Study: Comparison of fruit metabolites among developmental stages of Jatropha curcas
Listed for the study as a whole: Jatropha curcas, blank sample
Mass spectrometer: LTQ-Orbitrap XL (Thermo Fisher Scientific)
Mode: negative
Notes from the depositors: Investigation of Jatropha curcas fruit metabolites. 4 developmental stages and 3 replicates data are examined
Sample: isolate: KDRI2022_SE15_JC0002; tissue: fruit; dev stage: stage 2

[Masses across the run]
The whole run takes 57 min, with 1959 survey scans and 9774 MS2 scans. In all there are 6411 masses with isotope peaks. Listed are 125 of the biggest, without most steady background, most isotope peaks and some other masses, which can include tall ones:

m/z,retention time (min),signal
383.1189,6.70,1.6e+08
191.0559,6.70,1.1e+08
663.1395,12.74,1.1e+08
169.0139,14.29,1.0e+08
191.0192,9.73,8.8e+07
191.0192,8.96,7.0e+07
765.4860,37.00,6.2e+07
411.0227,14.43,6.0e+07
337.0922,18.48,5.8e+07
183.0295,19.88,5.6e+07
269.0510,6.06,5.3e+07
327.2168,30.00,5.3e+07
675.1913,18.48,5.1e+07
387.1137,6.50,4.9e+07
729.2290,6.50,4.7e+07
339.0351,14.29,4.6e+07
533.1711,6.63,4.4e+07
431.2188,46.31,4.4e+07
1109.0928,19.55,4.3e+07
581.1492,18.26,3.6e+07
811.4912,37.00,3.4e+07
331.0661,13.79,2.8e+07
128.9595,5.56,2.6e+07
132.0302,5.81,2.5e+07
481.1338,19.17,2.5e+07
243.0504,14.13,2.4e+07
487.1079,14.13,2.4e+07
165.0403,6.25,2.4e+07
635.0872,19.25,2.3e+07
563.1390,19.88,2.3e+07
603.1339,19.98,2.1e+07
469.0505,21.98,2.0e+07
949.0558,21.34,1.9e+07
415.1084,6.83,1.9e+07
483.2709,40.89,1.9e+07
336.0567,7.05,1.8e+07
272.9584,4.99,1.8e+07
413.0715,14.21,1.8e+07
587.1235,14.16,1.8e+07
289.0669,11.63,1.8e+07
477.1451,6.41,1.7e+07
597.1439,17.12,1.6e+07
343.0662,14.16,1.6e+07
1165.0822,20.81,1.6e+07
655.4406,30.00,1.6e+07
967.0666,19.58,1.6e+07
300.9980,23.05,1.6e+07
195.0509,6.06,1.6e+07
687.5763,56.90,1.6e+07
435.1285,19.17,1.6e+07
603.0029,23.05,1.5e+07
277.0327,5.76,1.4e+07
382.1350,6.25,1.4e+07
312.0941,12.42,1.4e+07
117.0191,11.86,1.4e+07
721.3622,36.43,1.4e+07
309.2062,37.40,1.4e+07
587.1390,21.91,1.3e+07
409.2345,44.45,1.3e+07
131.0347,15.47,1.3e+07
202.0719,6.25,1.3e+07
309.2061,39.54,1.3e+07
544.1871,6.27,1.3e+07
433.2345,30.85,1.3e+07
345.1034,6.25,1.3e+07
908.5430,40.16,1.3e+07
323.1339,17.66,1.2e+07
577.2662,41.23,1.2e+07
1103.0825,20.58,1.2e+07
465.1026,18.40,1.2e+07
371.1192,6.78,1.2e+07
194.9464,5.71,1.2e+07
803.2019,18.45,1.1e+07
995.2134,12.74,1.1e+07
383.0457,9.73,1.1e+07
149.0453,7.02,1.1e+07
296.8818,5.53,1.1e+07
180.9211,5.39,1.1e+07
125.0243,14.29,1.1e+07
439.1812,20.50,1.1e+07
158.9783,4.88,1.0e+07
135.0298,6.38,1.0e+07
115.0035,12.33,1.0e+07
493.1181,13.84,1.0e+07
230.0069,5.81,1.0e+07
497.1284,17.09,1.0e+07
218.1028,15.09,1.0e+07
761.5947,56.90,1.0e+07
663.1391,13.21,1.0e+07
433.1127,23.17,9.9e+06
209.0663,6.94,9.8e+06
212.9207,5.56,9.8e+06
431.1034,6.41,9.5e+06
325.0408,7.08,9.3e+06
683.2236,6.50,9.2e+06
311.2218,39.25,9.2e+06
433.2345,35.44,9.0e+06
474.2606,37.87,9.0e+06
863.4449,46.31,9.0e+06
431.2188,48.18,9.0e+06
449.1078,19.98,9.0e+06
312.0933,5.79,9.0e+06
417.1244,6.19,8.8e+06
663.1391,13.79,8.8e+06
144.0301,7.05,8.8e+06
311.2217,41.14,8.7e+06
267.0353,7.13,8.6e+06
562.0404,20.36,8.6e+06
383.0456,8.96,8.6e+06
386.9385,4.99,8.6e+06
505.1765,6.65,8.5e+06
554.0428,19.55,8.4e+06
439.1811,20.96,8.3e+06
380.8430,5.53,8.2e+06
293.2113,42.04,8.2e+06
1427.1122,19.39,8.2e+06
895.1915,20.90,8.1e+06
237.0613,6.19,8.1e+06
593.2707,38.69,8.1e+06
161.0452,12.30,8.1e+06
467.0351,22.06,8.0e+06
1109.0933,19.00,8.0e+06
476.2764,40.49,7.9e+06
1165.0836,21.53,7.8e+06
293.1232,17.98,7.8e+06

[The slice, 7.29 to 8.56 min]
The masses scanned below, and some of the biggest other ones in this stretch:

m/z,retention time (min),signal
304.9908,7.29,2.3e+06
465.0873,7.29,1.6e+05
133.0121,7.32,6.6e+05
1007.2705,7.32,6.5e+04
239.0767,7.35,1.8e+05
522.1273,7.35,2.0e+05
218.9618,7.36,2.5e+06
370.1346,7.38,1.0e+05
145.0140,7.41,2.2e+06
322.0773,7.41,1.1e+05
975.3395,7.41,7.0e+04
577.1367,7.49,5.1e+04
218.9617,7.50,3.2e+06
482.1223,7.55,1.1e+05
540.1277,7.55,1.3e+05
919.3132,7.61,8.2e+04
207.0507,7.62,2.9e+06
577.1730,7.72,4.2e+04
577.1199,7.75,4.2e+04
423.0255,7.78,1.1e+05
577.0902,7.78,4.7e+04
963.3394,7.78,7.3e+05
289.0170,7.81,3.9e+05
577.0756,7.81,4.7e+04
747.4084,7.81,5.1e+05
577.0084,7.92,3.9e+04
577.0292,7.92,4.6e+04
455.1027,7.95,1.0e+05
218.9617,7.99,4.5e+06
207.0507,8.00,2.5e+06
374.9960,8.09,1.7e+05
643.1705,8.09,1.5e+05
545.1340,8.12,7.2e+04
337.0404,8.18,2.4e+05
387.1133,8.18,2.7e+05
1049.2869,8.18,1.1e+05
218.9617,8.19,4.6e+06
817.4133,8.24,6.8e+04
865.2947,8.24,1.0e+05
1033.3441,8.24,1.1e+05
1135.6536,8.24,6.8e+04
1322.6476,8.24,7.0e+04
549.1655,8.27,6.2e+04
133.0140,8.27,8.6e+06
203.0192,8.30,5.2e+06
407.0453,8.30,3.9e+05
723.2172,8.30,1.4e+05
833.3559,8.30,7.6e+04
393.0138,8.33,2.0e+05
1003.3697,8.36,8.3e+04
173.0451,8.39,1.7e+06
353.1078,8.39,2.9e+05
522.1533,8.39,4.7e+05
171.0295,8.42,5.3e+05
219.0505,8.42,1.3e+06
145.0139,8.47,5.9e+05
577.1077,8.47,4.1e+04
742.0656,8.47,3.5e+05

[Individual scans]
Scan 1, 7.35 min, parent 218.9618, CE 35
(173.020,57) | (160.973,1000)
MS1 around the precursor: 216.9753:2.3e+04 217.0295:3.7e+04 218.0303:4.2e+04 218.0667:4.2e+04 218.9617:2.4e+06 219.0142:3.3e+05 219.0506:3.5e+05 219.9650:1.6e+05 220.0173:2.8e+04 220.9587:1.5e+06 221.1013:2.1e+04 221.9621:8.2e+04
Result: Reads as inorganic or metal-containing ion.

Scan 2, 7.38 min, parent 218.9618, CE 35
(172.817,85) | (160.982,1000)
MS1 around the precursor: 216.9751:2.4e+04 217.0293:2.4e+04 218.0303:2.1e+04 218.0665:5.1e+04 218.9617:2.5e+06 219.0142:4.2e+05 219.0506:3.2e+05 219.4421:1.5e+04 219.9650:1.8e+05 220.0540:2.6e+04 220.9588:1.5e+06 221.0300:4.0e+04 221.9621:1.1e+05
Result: Reads as inorganic or metal-containing ion.

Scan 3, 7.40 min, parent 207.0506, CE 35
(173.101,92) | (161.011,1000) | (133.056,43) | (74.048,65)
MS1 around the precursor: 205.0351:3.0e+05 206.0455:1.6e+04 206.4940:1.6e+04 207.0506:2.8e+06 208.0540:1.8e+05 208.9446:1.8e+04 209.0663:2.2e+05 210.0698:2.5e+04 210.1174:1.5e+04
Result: Best ion formula, uncertain: C7H11O7-. This ion alone may not settle the call. Some main peaks are unassigned, so the spectrum may be mixed.

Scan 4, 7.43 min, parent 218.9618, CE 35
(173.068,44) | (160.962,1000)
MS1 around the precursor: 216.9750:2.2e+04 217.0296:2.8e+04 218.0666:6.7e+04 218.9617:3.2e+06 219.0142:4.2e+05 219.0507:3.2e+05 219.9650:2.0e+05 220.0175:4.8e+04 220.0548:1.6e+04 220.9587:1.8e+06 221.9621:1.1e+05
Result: Reads as inorganic or metal-containing ion.

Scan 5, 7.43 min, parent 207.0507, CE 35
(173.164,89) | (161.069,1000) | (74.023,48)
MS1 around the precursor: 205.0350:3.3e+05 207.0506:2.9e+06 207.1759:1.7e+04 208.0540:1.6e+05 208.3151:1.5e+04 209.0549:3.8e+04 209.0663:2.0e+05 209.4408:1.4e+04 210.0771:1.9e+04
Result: Best ion formula, uncertain: C7H11O7-. This ion alone may not settle the call. Some main peaks are unassigned, so the spectrum may be mixed.

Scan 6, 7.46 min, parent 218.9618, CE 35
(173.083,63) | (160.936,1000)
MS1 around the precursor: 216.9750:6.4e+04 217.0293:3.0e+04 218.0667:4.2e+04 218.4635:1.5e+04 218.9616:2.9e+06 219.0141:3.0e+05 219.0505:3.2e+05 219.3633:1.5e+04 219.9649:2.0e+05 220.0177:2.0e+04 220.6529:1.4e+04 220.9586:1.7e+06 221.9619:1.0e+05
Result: Reads as inorganic or metal-containing ion.

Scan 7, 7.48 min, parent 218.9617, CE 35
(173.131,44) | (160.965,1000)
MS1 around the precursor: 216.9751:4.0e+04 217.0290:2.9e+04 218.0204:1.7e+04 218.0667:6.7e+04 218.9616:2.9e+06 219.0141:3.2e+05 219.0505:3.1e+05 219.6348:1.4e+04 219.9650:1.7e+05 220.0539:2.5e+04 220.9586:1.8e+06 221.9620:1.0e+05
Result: Reads as inorganic or metal-containing ion.

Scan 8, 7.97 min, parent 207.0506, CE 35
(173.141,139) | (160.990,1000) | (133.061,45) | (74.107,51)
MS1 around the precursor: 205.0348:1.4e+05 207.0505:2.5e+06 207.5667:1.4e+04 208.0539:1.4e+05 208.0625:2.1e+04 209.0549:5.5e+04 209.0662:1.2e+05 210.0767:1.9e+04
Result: The ion is C7H11O7-. A better scan would help confirm this. Some main peaks are unassigned, so the spectrum may be mixed.

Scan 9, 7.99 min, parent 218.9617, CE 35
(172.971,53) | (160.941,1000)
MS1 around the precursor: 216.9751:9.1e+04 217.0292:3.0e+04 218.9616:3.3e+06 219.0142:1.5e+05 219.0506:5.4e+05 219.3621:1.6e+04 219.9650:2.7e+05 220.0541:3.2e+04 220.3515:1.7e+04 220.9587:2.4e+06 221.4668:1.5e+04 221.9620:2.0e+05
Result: The ion is C8H5Cl2O3-. A better scan would help confirm this. Some main peaks are unassigned, so the spectrum may be mixed.

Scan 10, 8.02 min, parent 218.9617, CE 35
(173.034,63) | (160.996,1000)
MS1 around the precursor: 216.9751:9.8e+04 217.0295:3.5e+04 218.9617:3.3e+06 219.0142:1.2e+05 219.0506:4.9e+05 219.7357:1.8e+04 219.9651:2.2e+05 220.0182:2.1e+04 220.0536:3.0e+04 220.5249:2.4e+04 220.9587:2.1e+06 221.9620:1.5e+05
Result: Best ion formula, uncertain: C8H5Cl2O3-. A better scan would help confirm this. Some main peaks are unassigned, so the spectrum may be mixed.

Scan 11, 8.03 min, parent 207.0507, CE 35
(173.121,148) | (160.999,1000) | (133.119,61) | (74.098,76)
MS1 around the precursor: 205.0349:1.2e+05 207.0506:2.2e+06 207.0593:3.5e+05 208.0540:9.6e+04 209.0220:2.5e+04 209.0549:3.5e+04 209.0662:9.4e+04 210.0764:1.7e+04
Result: The ion is C7H11O7-. A better scan would help confirm this. Some main peaks are unassigned, so the spectrum may be mixed.

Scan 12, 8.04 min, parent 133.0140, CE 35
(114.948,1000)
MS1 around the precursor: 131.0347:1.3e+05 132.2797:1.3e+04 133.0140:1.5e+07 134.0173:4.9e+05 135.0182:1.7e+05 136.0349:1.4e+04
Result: The ion is C4H5O5-. A better scan would help confirm this. Some main peaks are unassigned, so the spectrum may be mixed.

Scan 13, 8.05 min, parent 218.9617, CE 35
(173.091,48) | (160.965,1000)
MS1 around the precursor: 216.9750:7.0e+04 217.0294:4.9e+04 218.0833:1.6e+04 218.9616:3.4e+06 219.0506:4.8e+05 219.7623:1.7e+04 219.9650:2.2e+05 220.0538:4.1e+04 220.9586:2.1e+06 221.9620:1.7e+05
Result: The ion is C8H5Cl2O3-. A better scan would help confirm this. Some main peaks are unassigned, so the spectrum may be mixed.

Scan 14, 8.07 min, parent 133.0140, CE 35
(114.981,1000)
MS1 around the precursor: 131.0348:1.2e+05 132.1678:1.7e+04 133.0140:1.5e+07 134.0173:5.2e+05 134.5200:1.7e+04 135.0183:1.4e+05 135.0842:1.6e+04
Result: Best ion formula, uncertain: C4H5O5-. Some main peaks are unassigned, so the spectrum may be mixed.

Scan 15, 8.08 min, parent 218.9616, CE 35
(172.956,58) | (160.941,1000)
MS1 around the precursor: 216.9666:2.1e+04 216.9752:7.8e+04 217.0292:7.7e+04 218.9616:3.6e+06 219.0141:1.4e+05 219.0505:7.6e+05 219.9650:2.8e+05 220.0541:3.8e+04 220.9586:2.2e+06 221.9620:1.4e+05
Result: Best ion formula, uncertain: C8H5Cl2O3-. A better scan would help confirm this. Some main peaks are unassigned, so the spectrum may be mixed.

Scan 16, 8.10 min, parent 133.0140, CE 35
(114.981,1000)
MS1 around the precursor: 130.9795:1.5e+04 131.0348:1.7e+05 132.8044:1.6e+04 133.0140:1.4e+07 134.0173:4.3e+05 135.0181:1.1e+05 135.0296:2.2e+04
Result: Best ion formula, uncertain: C4H5O5-. Some main peaks are unassigned, so the spectrum may be mixed.

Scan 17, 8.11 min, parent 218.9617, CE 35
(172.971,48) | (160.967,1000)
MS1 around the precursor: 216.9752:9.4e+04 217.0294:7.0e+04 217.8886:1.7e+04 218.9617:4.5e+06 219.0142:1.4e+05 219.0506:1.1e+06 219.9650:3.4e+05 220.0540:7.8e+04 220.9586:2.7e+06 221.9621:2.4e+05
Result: The ion is C8H5Cl2O3-. A better scan would help confirm this. Some main peaks are unassigned, so the spectrum may be mixed.

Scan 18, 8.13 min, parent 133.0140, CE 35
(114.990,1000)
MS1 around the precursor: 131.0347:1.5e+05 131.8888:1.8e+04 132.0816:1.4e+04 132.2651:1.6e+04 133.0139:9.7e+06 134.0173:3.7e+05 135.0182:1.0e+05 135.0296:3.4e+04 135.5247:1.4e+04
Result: Best ion formula, uncertain: C4H5O5-. A better scan would help confirm this. Some main peaks are unassigned, so the spectrum may be mixed.

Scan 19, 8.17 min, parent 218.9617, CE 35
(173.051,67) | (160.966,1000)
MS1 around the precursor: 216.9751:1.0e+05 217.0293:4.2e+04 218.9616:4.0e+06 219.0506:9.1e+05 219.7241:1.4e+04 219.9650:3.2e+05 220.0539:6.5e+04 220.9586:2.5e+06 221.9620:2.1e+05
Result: The ion is C8H5Cl2O3-. A better scan would help confirm this. Some main peaks are unassigned, so the spectrum may be mixed.

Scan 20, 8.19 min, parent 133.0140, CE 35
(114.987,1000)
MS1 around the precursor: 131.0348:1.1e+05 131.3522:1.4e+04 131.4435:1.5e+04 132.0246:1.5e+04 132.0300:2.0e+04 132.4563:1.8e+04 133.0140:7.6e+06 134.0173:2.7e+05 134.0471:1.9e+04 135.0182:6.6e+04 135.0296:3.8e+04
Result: Best ion formula, uncertain: C4H5O5-. Some main peaks are unassigned, so the spectrum may be mixed.

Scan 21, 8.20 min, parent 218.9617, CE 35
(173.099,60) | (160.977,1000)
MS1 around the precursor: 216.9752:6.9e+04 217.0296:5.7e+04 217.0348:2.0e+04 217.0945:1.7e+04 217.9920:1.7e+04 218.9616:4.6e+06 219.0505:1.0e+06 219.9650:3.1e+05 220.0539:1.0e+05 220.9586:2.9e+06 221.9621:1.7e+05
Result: Best ion formula, uncertain: C8H5Cl2O3-. A better scan would help confirm this. Some main peaks are unassigned, so the spectrum may be mixed.

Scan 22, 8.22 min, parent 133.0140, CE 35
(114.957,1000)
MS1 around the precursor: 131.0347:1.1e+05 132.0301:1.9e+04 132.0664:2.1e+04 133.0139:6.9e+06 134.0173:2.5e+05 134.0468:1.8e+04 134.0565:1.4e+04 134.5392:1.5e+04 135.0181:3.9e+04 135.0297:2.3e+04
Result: Reads as inorganic or metal-containing ion. A better scan would help confirm this.

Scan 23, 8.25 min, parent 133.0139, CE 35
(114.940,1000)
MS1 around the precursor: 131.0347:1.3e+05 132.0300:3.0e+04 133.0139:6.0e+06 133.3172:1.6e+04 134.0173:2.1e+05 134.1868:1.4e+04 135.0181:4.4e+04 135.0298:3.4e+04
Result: Best ion formula, uncertain: C4H5O5-. A better scan would help confirm this. Some main peaks are unassigned, so the spectrum may be mixed.

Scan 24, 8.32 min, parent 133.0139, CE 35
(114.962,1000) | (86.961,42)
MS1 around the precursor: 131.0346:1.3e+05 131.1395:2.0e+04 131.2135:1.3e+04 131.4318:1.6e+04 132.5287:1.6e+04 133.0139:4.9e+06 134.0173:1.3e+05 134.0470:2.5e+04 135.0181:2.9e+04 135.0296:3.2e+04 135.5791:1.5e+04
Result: Reads as inorganic or metal-containing ion. A better scan would help confirm this.

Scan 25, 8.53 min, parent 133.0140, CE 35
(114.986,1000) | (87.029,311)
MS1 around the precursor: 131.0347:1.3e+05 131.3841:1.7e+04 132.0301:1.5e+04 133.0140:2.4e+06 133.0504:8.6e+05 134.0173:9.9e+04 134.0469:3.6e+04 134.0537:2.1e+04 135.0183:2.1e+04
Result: The ion is C4H5O5-. A better scan would help confirm this. Some main peaks are unassigned, so the spectrum may be mixed.

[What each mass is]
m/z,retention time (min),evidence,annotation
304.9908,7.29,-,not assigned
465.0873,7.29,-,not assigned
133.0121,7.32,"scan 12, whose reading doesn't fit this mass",not assigned
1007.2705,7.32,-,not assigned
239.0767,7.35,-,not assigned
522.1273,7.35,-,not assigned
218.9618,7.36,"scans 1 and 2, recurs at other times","probably an inorganic or metal-containing ion (perhaps background, or a peak's tail)"
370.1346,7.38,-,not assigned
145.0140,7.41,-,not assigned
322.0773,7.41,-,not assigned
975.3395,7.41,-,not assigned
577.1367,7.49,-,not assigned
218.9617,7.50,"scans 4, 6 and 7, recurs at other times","probably an inorganic or metal-containing ion (perhaps background, or a peak's tail)"
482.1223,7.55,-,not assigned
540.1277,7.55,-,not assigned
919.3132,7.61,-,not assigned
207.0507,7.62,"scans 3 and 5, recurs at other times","tentatively C7H11O7- (the spectrum may be mixed) (perhaps background, or a peak's tail)"
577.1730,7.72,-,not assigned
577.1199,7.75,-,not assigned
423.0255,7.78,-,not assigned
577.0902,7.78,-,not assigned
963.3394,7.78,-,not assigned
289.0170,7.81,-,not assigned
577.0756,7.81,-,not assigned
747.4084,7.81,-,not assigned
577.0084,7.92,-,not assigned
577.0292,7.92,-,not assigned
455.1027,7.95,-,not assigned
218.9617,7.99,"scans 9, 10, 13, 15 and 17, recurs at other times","probably C8H5Cl2O3- (the spectrum may be mixed) (perhaps background, or a peak's tail)"
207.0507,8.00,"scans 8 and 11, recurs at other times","probably C7H11O7- (the spectrum may be mixed) (perhaps background, or a peak's tail)"
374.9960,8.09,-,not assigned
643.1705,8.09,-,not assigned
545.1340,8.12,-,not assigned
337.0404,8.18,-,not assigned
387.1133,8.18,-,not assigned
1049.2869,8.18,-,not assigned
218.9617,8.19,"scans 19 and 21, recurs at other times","probably C8H5Cl2O3- (the spectrum may be mixed) (perhaps background, or a peak's tail)"
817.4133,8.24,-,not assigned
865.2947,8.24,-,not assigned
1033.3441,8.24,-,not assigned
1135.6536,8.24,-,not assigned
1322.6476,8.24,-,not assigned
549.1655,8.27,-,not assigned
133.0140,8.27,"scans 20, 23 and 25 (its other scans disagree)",tentatively C4H5O5- (the spectrum may be mixed)
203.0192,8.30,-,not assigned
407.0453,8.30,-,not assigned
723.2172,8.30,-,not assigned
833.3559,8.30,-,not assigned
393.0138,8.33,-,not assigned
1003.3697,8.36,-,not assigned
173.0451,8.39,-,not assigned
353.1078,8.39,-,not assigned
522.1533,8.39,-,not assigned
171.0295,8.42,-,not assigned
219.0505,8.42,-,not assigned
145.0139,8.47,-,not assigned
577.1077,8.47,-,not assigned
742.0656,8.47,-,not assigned